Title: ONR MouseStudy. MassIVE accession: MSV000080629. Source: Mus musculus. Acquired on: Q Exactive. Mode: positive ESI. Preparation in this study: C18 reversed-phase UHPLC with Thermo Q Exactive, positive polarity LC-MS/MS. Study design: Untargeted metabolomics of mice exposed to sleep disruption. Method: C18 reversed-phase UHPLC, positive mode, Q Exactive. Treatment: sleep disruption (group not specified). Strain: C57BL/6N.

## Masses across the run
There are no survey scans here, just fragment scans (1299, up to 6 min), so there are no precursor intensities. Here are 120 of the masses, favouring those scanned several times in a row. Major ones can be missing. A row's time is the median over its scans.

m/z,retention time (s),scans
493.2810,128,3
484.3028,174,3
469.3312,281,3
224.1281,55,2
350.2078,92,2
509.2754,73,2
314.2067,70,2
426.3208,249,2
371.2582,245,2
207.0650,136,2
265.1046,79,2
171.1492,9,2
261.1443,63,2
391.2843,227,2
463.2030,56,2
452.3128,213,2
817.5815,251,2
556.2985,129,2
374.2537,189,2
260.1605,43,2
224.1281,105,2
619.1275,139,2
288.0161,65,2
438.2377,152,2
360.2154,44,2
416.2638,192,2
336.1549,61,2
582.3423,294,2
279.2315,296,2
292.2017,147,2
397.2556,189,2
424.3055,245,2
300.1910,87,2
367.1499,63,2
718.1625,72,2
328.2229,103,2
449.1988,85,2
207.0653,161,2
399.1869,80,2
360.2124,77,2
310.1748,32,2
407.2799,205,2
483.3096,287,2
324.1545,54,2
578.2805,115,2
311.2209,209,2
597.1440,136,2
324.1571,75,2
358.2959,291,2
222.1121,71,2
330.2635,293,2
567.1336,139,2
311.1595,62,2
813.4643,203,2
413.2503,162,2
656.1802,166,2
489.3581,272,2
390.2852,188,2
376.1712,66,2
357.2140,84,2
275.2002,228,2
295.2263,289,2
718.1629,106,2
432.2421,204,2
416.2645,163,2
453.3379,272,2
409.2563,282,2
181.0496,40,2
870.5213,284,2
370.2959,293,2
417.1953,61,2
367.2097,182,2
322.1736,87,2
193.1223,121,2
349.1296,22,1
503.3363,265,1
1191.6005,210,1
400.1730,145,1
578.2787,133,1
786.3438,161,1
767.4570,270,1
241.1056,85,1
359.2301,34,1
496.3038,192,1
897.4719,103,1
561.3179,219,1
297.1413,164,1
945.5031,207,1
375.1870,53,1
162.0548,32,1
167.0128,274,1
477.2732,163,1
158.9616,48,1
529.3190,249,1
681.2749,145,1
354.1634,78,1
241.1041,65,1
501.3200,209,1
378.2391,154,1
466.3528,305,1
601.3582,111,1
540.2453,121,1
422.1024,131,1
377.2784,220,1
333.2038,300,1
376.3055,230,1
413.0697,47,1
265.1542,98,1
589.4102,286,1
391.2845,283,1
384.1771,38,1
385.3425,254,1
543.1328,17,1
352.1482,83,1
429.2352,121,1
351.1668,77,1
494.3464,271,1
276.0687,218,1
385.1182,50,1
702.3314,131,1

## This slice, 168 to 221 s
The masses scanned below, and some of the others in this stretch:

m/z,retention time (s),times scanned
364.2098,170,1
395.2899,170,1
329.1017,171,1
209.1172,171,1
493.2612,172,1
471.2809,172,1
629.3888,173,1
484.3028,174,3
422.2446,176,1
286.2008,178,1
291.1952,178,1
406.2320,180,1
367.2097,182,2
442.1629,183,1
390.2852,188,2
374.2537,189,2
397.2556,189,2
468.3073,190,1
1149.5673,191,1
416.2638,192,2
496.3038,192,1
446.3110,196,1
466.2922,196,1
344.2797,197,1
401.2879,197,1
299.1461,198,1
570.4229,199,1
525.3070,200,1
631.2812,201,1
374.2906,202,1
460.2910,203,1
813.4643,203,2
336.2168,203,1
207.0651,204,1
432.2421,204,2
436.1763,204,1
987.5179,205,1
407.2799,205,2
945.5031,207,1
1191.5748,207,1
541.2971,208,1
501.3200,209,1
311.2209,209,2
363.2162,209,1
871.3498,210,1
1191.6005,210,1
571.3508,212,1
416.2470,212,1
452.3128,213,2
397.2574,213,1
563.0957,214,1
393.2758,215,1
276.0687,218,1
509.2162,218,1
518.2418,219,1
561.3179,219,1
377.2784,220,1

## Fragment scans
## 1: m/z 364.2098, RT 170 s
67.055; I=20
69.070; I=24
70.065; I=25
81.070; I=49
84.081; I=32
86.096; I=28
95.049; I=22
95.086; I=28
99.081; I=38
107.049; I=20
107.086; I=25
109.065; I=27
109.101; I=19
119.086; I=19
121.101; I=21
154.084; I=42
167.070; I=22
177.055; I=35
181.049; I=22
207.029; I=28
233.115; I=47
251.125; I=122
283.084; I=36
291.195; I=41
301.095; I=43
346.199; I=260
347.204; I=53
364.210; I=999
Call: Likely formula C18H31NO5 ([M+Na]+, ion C18H31NNaO5+). Confidence 0.95.
Peak formulas, by exact mass: 364.210 C18H31NNaO5+ precursor | 346.199 C18H29NNaO4+ (loss of H2O) | 291.195 C18H27O3+ | 251.125 C12H20NaO4+ | 233.115 C12H18NaO3+ | 181.049 C9H9O4+ | 177.055 C10H9O3+ | 167.070 C9H11O3+ | 154.084 C6H13NNaO2+ | 121.101 C9H13+ | 119.086 C9H11+ | 109.101 C8H13+ | 109.065 C7H9O+ | 107.086 C8H11+ | 107.049 C7H7O+ | 99.081 C6H11O+ | 95.086 C7H11+ | 95.049 C6H7O+ | 86.096 C5H12N+ | 84.081 C5H10N+ | 81.070 C6H9+ | 70.065 C4H8N+ | 69.070 C5H9+ | 67.055 C5H7+

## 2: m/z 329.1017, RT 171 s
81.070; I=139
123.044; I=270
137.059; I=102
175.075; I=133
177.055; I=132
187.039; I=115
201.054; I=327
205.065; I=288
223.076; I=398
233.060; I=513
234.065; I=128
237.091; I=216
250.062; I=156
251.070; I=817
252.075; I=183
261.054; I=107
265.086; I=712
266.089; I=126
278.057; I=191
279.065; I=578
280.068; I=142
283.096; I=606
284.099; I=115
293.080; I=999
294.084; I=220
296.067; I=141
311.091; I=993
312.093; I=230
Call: Likely formula C18H16O6 ([M+H]+, ion C18H17O6+). Confidence 0.96.
Peak formulas, by exact mass: 311.091 C18H15O5+ (loss of H2O) | 296.067 C17H12O5+• | 293.080 C18H13O4+ (loss of 2 H2O) | 283.096 C17H15O4+ (loss of CH2O2) | 279.065 C17H11O4+ | 278.057 C17H10O4+• | 265.086 C17H13O3+ (loss of CH2O2 + H2O) | 261.054 C17H9O3+ | 251.070 C16H11O3+ (loss of C2H6O3) | 250.062 C16H10O3+• | 237.091 C16H13O2+ (loss of C2H4O4) | 233.060 C16H9O2+ | 223.076 C15H11O2+ | 205.065 C15H9O+ | 201.054 C12H9O3+ | 187.039 C11H7O3+ | 177.055 C10H9O3+ | 175.075 C11H11O2+ | 137.059 C8H9O2+ | 123.044 C7H7O2+ | 81.070 C6H9+
Structure candidates for C18H16O6 [M+H]+, most likely first: COc1cc(C=C2CC(c3ccc(O)c(O)c3)OC2=O)ccc1O: 0.18 | COc1c(O)ccc(C=CC(=O)O)c1C=Cc1ccc(O)c(O)c1: 0.04 | none of these: 0.78

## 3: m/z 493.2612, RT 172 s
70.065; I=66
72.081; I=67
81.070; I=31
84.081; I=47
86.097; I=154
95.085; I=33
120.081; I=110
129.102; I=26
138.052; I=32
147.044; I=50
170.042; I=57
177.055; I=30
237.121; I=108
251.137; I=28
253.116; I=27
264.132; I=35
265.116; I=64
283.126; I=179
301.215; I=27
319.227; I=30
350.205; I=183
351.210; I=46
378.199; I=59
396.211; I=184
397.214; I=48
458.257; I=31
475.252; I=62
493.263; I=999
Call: Likely formula C22H38N4O7 ([M+Na]+, ion C22H38N4NaO7+). Confidence 0.95.
Peak formulas, by exact mass: 493.263 C22H38N4NaO7+ precursor | 475.252 C22H36N4NaO6+ (loss of H2O) | 378.199 C17H29N3NaO5+ | 350.205 C16H29N3NaO4+ | 319.227 C20H31O3+ | 264.132 C11H19N3NaO3+ | 253.116 C10H18N2NaO4+ | 251.137 C11H20N2NaO3+ | 237.121 C10H18N2NaO3+ | 177.055 C10H9O3+ | 170.042 C5H9NNaO4+ | 147.044 C9H7O2+ | 138.052 C5H9NNaO2+ | 129.102 C6H13N2O+ | 120.081 C8H10N+ | 95.085 C7H11+ | 86.097 C5H12N+ | 84.081 C5H10N+ | 81.070 C6H9+ | 72.081 C4H10N+ | 70.065 C4H8N+

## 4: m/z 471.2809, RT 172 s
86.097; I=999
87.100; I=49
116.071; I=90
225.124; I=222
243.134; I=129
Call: Appears at about the same time as scan 3, and the two masses fit one molecule, C22H38N4O7, as [M+Na]+ there and [M+H]+ here. The ion is then C22H39N4O7+.
Peak formulas, by exact mass: 243.134 C11H19N2O4+ | 225.124 C11H17N2O3+ | 116.071 C5H10NO2+ | 86.097 C5H12N+

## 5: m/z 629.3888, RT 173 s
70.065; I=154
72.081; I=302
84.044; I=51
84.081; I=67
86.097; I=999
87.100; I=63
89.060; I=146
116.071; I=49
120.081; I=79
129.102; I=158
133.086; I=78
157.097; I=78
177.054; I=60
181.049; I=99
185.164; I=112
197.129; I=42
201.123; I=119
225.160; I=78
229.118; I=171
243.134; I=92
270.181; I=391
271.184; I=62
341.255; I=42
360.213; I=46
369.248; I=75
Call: Likely formula C29H52N6O9 ([M+H]+, ion C29H53N6O9+). Confidence 0.98.
Peak formulas, by exact mass: 360.213 C16H30N3O6+ | 341.255 C17H33N4O3+ | 270.181 C13H24N3O3+ | 229.118 C10H17N2O4+ | 225.160 C12H21N2O2+ | 201.123 C9H17N2O3+ | 197.129 C10H17N2O2+ | 185.164 C10H21N2O+ | 181.049 C9H9O4+ | 177.054 C10H9O3+ | 157.097 C7H13N2O2+ | 133.086 C6H13O3+ | 129.102 C6H13N2O+ | 120.081 C8H10N+ | 116.071 C5H10NO2+ | 89.060 C4H9O2+ | 86.097 C5H12N+ | 84.081 C5H10N+ | 84.044 C4H6NO+ | 72.081 C4H10N+ | 70.065 C4H8N+

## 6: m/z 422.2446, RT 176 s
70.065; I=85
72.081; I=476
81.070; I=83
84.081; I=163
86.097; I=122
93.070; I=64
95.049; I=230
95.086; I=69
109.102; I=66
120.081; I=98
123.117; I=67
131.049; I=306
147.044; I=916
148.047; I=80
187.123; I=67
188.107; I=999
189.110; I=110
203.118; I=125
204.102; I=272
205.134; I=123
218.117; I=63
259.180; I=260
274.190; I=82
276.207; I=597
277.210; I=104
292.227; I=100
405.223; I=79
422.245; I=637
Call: Likely formula C25H31N3O3 ([M+H]+, ion C25H32N3O3+). Confidence 0.96.
Peak formulas, by exact mass: 422.245 C25H32N3O3+ precursor | 276.207 C16H26N3O+ | 274.190 C16H24N3O+ | 259.180 C16H23N2O+ | 218.117 C13H16NO2+ | 205.134 C12H17N2O+ | 204.102 C12H14NO2+ | 203.118 C12H15N2O+ | 188.107 C12H14NO+ | 187.123 C12H15N2+ | 147.044 C9H7O2+ | 131.049 C9H7O+ | 123.117 C9H15+ | 120.081 C8H10N+ | 109.102 C8H13+ | 95.086 C7H11+ | 95.049 C6H7O+ | 93.070 C7H9+ | 86.097 C5H12N+ | 84.081 C5H10N+ | 81.070 C6H9+ | 72.081 C4H10N+ | 70.065 C4H8N+

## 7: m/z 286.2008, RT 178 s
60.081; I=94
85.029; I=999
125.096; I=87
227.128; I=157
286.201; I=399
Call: The ion is C15H28NO4+. Confidence 1.00. Likely class: Fatty Acyls.
Peak formulas, by exact mass: 286.201 C15H28NO4+ precursor | 227.128 C12H19O4+ (loss of C3H9N) | 125.096 C8H13O+ | 85.029 C4H5O2+ | 60.081 C3H10N+

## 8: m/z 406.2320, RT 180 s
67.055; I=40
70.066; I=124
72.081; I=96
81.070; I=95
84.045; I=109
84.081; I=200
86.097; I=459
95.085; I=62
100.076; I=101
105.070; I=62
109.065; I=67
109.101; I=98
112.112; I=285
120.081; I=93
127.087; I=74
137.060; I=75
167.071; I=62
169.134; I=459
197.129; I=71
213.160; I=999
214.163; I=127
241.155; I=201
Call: Likely formula C21H31N3O5 ([M+H]+, ion C21H32N3O5+). Confidence 0.94.
Peak formulas, by exact mass: 241.155 C12H21N2O3+ | 213.160 C11H21N2O2+ | 197.129 C10H17N2O2+ | 169.134 C9H17N2O+ | 167.071 C9H11O3+ | 137.060 C8H9O2+ | 127.087 C6H11N2O+ | 120.081 C8H10N+ | 112.112 C7H14N+ | 109.101 C8H13+ | 109.065 C7H9O+ | 105.070 C8H9+ | 100.076 C5H10NO+ | 95.085 C7H11+ | 86.097 C5H12N+ | 84.081 C5H10N+ | 84.045 C4H6NO+ | 81.070 C6H9+ | 72.081 C4H10N+ | 70.066 C4H8N+ | 67.055 C5H7+

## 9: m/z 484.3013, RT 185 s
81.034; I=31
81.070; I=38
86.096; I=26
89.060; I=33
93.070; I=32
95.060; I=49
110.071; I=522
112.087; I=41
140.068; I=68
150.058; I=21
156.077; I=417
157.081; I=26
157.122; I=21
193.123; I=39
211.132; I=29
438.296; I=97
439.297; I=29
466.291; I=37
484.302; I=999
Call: Likely formula C24H41N3O7 ([M+H]+, ion C24H42N3O7+). Confidence 0.77. Likely class: Carboxylic acids and derivatives.
Peak formulas, by exact mass: 484.302 C24H42N3O7+ precursor | 466.291 C24H40N3O6+ (loss of H2O) | 438.296 C23H40N3O5+ (loss of CH2O2) | 211.132 C12H19O3+ | 193.123 C12H17O2+ | 157.122 C9H17O2+ | 156.077 C6H10N3O2+ | 112.087 C5H10N3+ | 110.071 C5H8N3+ | 95.060 C5H7N2+ | 93.070 C7H9+ | 86.096 C5H12N+ | 81.070 C6H9+ | 81.034 C5H5O+
Structure candidates for C24H41N3O7 [M+H]+, most likely first: CC(CCCCCCCCCC(=O)NC(Cc1cnc[nH]1)C(=O)O)OC1OC(C)C(O)CC1O (in silico): 0.11 | none of these: 0.89

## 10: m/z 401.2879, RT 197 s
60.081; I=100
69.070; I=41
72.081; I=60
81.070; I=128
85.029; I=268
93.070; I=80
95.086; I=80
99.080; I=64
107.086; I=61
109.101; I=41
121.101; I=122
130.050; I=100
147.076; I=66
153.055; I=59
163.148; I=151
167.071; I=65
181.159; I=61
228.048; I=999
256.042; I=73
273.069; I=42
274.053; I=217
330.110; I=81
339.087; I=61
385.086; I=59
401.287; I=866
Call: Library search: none. No formula scored well. Small ions: 163.148 C12H19+, 153.055 C8H9O3+, 147.076 C5H11N2O3+, 130.050 C5H8NO3+, 121.101 C9H13+, 107.086 C8H11+, 99.080 C6H11O+, 95.086 C7H11+, 93.070 C7H9+, 85.029 C4H5O2+, 81.070 C6H9+, 72.081 C4H10N+, 60.081 C3H10N+.

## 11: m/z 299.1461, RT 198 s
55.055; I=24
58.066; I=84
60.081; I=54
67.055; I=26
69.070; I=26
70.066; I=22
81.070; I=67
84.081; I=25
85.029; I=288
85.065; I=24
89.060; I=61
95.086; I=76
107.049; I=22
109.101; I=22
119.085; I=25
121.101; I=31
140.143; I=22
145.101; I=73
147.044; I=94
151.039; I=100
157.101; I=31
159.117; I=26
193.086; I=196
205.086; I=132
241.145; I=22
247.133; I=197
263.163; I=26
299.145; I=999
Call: Likely formula C13H24O6 ([M+Na]+, ion C13H24NaO6+). This ion alone may not settle the call. Confidence 0.84.
Peak formulas, by exact mass: 299.145 C13H24NaO6+ precursor | 193.086 C11H13O3+ | 159.117 C12H15+ | 157.101 C12H13+ | 151.039 C8H7O3+ | 147.044 C9H7O2+ | 145.101 C11H13+ | 121.101 C9H13+ | 119.085 C9H11+ | 109.101 C8H13+ | 107.049 C7H7O+ | 95.086 C7H11+ | 89.060 C4H9O2+ | 85.065 C5H9O+ | 85.029 C4H5O2+ | 81.070 C6H9+ | 69.070 C5H9+ | 67.055 C5H7+ | 55.055 C4H7+

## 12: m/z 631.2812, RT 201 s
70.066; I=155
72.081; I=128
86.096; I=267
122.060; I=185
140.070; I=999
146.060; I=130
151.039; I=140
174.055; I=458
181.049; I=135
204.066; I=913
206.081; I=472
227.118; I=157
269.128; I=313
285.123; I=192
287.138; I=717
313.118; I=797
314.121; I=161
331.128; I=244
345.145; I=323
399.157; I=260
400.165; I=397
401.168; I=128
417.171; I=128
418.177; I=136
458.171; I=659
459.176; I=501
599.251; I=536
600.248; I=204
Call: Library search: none. No formula scored well. Small ions: 122.060 C7H8NO+, 86.096 C5H12N+, 72.081 C4H10N+, 70.066 C4H8N+.

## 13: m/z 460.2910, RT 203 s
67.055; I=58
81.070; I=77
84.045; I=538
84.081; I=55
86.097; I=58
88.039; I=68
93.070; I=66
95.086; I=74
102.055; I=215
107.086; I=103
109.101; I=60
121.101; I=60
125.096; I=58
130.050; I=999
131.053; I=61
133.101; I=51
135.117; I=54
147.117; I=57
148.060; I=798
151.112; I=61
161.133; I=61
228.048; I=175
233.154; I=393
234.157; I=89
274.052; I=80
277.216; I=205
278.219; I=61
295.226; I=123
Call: Likely formula C23H41NO8 ([M+H]+, ion C23H42NO8+). Confidence 0.92. Likely class: Carboxylic acids and derivatives.
Peak formulas, by exact mass: 295.226 C18H31O3+ | 277.216 C18H29O2+ | 233.154 C15H21O2+ | 161.133 C12H17+ | 151.112 C10H15O+ | 148.060 C5H10NO4+ | 147.117 C11H15+ | 135.117 C10H15+ | 133.101 C10H13+ | 130.050 C5H8NO3+ | 125.096 C8H13O+ | 121.101 C9H13+ | 109.101 C8H13+ | 107.086 C8H11+ | 102.055 C4H8NO2+ | 95.086 C7H11+ | 93.070 C7H9+ | 88.039 C3H6NO2+ | 86.097 C5H12N+ | 84.081 C5H10N+ | 84.045 C4H6NO+ | 81.070 C6H9+ | 67.055 C5H7+

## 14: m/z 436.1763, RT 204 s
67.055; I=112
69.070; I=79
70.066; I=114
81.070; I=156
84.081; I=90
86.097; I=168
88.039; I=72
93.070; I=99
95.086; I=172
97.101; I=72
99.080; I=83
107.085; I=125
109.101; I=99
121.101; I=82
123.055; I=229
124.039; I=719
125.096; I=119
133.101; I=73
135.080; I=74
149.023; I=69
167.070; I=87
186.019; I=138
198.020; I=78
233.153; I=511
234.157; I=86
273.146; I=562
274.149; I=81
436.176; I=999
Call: Likely formula C20H31NO6S ([M+Na]+, ion C20H31NNaO6S+). This ion alone may not settle the call. Confidence 0.72.
Peak formulas, by exact mass: 436.176 C20H31NNaO6S+ precursor | 273.146 C15H22NaO3+ | 233.153 C15H21O2+ | 167.070 C9H11O3+ | 149.023 C8H5O3+ | 135.080 C9H11O+ | 133.101 C10H13+ | 125.096 C8H13O+ | 124.039 C6H6NO2+ | 121.101 C9H13+ | 109.101 C8H13+ | 107.085 C8H11+ | 99.080 C6H11O+ | 97.101 C7H13+ | 95.086 C7H11+ | 93.070 C7H9+ | 88.039 C3H6NO2+ | 86.097 C5H12N+ | 84.081 C5H10N+ | 81.070 C6H9+ | 70.066 C4H8N+ | 69.070 C5H9+ | 67.055 C5H7+

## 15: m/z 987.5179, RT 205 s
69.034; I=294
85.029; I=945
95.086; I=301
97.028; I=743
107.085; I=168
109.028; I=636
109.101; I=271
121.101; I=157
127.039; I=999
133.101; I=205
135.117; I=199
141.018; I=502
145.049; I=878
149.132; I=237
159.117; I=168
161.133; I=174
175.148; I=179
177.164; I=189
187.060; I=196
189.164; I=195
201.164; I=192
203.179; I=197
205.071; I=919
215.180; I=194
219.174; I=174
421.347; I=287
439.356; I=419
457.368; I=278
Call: The ion is C49H79O20+. Confidence 0.92. Likely class: Prenol lipids.
Peak formulas, by exact mass: 457.368 C30H49O3+ | 439.356 C30H47O2+ | 421.347 C30H45O+ | 219.174 C15H23O+ | 215.180 C16H23+ | 205.071 C8H13O6+ | 203.179 C15H23+ | 201.164 C15H21+ | 189.164 C14H21+ | 187.060 C8H11O5+ | 177.164 C13H21+ | 175.148 C13H19+ | 161.133 C12H17+ | 159.117 C12H15+ | 149.132 C11H17+ | 145.049 C6H9O4+ | 141.018 C6H5O4+ | 135.117 C10H15+ | 133.101 C10H13+ | 127.039 C6H7O3+ | 121.101 C9H13+ | 109.101 C8H13+ | 109.028 C6H5O2+ | 107.085 C8H11+ | 97.028 C5H5O2+ | 95.086 C7H11+ | 85.029 C4H5O2+ | 69.034 C4H5O+

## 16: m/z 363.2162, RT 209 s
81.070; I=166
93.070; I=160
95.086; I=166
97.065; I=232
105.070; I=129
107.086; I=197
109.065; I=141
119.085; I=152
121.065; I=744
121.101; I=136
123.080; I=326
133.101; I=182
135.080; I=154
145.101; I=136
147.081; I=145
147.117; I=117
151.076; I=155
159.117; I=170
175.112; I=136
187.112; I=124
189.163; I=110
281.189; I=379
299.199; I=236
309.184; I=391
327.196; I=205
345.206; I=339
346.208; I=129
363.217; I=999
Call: The ion is C21H31O5+. Confidence 1.00. Likely class: Steroids and steroid derivatives.
Peak formulas, by exact mass: 363.217 C21H31O5+ precursor | 345.206 C21H29O4+ (loss of H2O) | 327.196 C21H27O3+ (loss of 2 H2O) | 309.184 C21H25O2+ (loss of 3 H2O) | 299.199 C20H27O2+ (loss of CH2O2 + H2O) | 281.189 C20H25O+ | 189.163 C14H21+ | 187.112 C13H15O+ | 175.112 C12H15O+ | 159.117 C12H15+ | 151.076 C9H11O2+ | 147.117 C11H15+ | 147.081 C10H11O+ | 145.101 C11H13+ | 135.080 C9H11O+ | 133.101 C10H13+ | 123.080 C8H11O+ | 121.101 C9H13+ | 121.065 C8H9O+ | 119.085 C9H11+ | 109.065 C7H9O+ | 107.086 C8H11+ | 105.070 C8H9+ | 97.065 C6H9O+ | 95.086 C7H11+ | 93.070 C7H9+ | 81.070 C6H9+

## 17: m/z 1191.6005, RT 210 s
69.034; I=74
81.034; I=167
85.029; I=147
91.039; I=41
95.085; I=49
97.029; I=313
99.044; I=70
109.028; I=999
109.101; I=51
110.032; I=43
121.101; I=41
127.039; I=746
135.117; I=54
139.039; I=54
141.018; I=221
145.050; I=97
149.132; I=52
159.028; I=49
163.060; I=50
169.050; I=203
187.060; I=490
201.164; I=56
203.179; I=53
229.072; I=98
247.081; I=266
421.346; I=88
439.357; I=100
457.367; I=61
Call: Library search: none. No formula scored well. Small ions: 149.132 C11H17+, 139.039 C7H7O3+, 135.117 C10H15+, 109.101 C8H13+, 99.044 C5H7O2+, 97.029 C5H5O2+, 85.029 C4H5O2+, 81.034 C5H5O+, 69.034 C4H5O+.

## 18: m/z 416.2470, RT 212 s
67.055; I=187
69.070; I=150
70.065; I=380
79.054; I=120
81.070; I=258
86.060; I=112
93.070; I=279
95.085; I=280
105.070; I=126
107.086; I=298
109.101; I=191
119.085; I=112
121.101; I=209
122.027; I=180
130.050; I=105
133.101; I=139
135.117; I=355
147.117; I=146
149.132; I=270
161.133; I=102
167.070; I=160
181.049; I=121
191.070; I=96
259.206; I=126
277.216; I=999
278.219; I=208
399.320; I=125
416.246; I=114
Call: Likely formula C21H37NO5S ([M+H]+, ion C21H38NO5S+). Confidence 0.93.
Peak formulas, by exact mass: 416.246 C21H38NO5S+ precursor | 277.216 C18H29O2+ | 259.206 C18H27O+ | 191.070 C11H11O3+ | 181.049 C9H9O4+ | 167.070 C9H11O3+ | 161.133 C12H17+ | 149.132 C11H17+ | 147.117 C11H15+ | 135.117 C10H15+ | 133.101 C10H13+ | 130.050 C5H8NO3+ | 122.027 C3H8NO2S+ | 121.101 C9H13+ | 119.085 C9H11+ | 109.101 C8H13+ | 107.086 C8H11+ | 105.070 C8H9+ | 95.085 C7H11+ | 93.070 C7H9+ | 86.060 C4H8NO+ | 81.070 C6H9+ | 79.054 C6H7+ | 70.065 C4H8N+ | 69.070 C5H9+ | 67.055 C5H7+

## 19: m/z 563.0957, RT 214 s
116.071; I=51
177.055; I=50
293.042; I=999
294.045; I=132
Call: The ion is C30H20NaO10+. Confidence 0.94.
Peak formulas, by exact mass: 293.042 C15H10NaO5+ | 177.055 C10H9O3+

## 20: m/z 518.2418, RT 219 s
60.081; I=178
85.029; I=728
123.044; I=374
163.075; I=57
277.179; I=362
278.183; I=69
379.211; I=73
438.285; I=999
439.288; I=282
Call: Likely formula C24H39NO9S ([M+H]+, ion C24H40NO9S+). Confidence 0.90. Likely class: Fatty Acyls.
Peak formulas, by exact mass: 438.285 C24H40NO6+ (loss of SO3) | 379.211 C21H31O6+ | 277.179 C17H25O3+ | 163.075 C10H11O2+ | 123.044 C7H7O2+ | 85.029 C4H5O2+ | 60.081 C3H10N+
Structure candidates for C24H39NO9S [M+H]+, most likely first: C[N+](C)(C)CC(CC(=O)[O-])OC(=O)CCCCCCCCCCc1cc(O)cc(OS(=O)(=O)O)c1 (in silico): 0.16 | none of these: 0.84

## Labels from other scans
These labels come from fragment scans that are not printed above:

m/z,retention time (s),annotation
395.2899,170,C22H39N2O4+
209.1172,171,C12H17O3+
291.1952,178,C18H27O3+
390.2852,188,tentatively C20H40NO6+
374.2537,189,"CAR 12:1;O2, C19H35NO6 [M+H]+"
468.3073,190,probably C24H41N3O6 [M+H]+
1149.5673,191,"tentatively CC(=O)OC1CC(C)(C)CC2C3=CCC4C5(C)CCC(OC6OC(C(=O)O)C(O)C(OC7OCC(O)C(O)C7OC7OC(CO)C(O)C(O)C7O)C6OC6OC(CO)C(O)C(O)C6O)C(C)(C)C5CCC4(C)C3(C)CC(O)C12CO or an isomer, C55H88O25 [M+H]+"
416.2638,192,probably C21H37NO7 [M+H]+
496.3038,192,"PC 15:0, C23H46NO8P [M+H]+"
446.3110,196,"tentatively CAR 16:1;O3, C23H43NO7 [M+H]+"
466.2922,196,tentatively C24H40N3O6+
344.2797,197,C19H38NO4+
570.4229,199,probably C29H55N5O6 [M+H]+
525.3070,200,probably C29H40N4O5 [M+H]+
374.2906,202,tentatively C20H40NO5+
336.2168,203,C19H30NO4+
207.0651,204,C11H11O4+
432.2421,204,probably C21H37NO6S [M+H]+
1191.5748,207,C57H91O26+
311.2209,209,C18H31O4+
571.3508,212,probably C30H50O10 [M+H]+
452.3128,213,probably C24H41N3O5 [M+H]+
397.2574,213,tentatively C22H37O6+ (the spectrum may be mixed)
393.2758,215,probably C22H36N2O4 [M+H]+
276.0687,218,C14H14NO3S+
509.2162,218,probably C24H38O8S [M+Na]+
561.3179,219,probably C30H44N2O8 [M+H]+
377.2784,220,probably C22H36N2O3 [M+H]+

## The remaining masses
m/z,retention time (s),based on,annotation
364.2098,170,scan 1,probably C18H31NO5 [M+Na]+
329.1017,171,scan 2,probably C18H16O6 [M+H]+
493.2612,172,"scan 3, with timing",probably [M+Na]+ of the molecule that gives 471.2809 (C22H38N4O7)
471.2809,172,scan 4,probably C22H38N4O7 [M+H]+
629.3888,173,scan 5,probably C29H52N6O9 [M+H]+
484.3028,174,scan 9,probably C24H41N3O7 [M+H]+
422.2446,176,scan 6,probably C25H31N3O3 [M+H]+
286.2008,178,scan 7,C15H28NO4+
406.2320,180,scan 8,probably C21H31N3O5 [M+H]+
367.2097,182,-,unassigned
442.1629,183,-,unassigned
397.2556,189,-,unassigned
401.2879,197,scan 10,unassigned
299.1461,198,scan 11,probably C13H24O6 [M+Na]+
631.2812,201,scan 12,unassigned
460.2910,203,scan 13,probably C23H41NO8 [M+H]+
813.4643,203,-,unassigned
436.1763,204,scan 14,probably C20H31NO6S [M+Na]+
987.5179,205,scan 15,C49H79O20+
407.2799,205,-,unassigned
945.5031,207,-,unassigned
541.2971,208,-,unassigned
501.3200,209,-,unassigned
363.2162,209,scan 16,C21H31O5+
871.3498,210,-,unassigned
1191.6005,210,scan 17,unassigned
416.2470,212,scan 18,probably C21H37NO5S [M+H]+
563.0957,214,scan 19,C30H20NaO10+
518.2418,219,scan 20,probably C24H39NO9S [M+H]+

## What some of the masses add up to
- At 172 s, 2 masses probably come from one molecule, C22H38N4O7: 471.2809 [M+H]+ and 493.2612 [M+Na]+.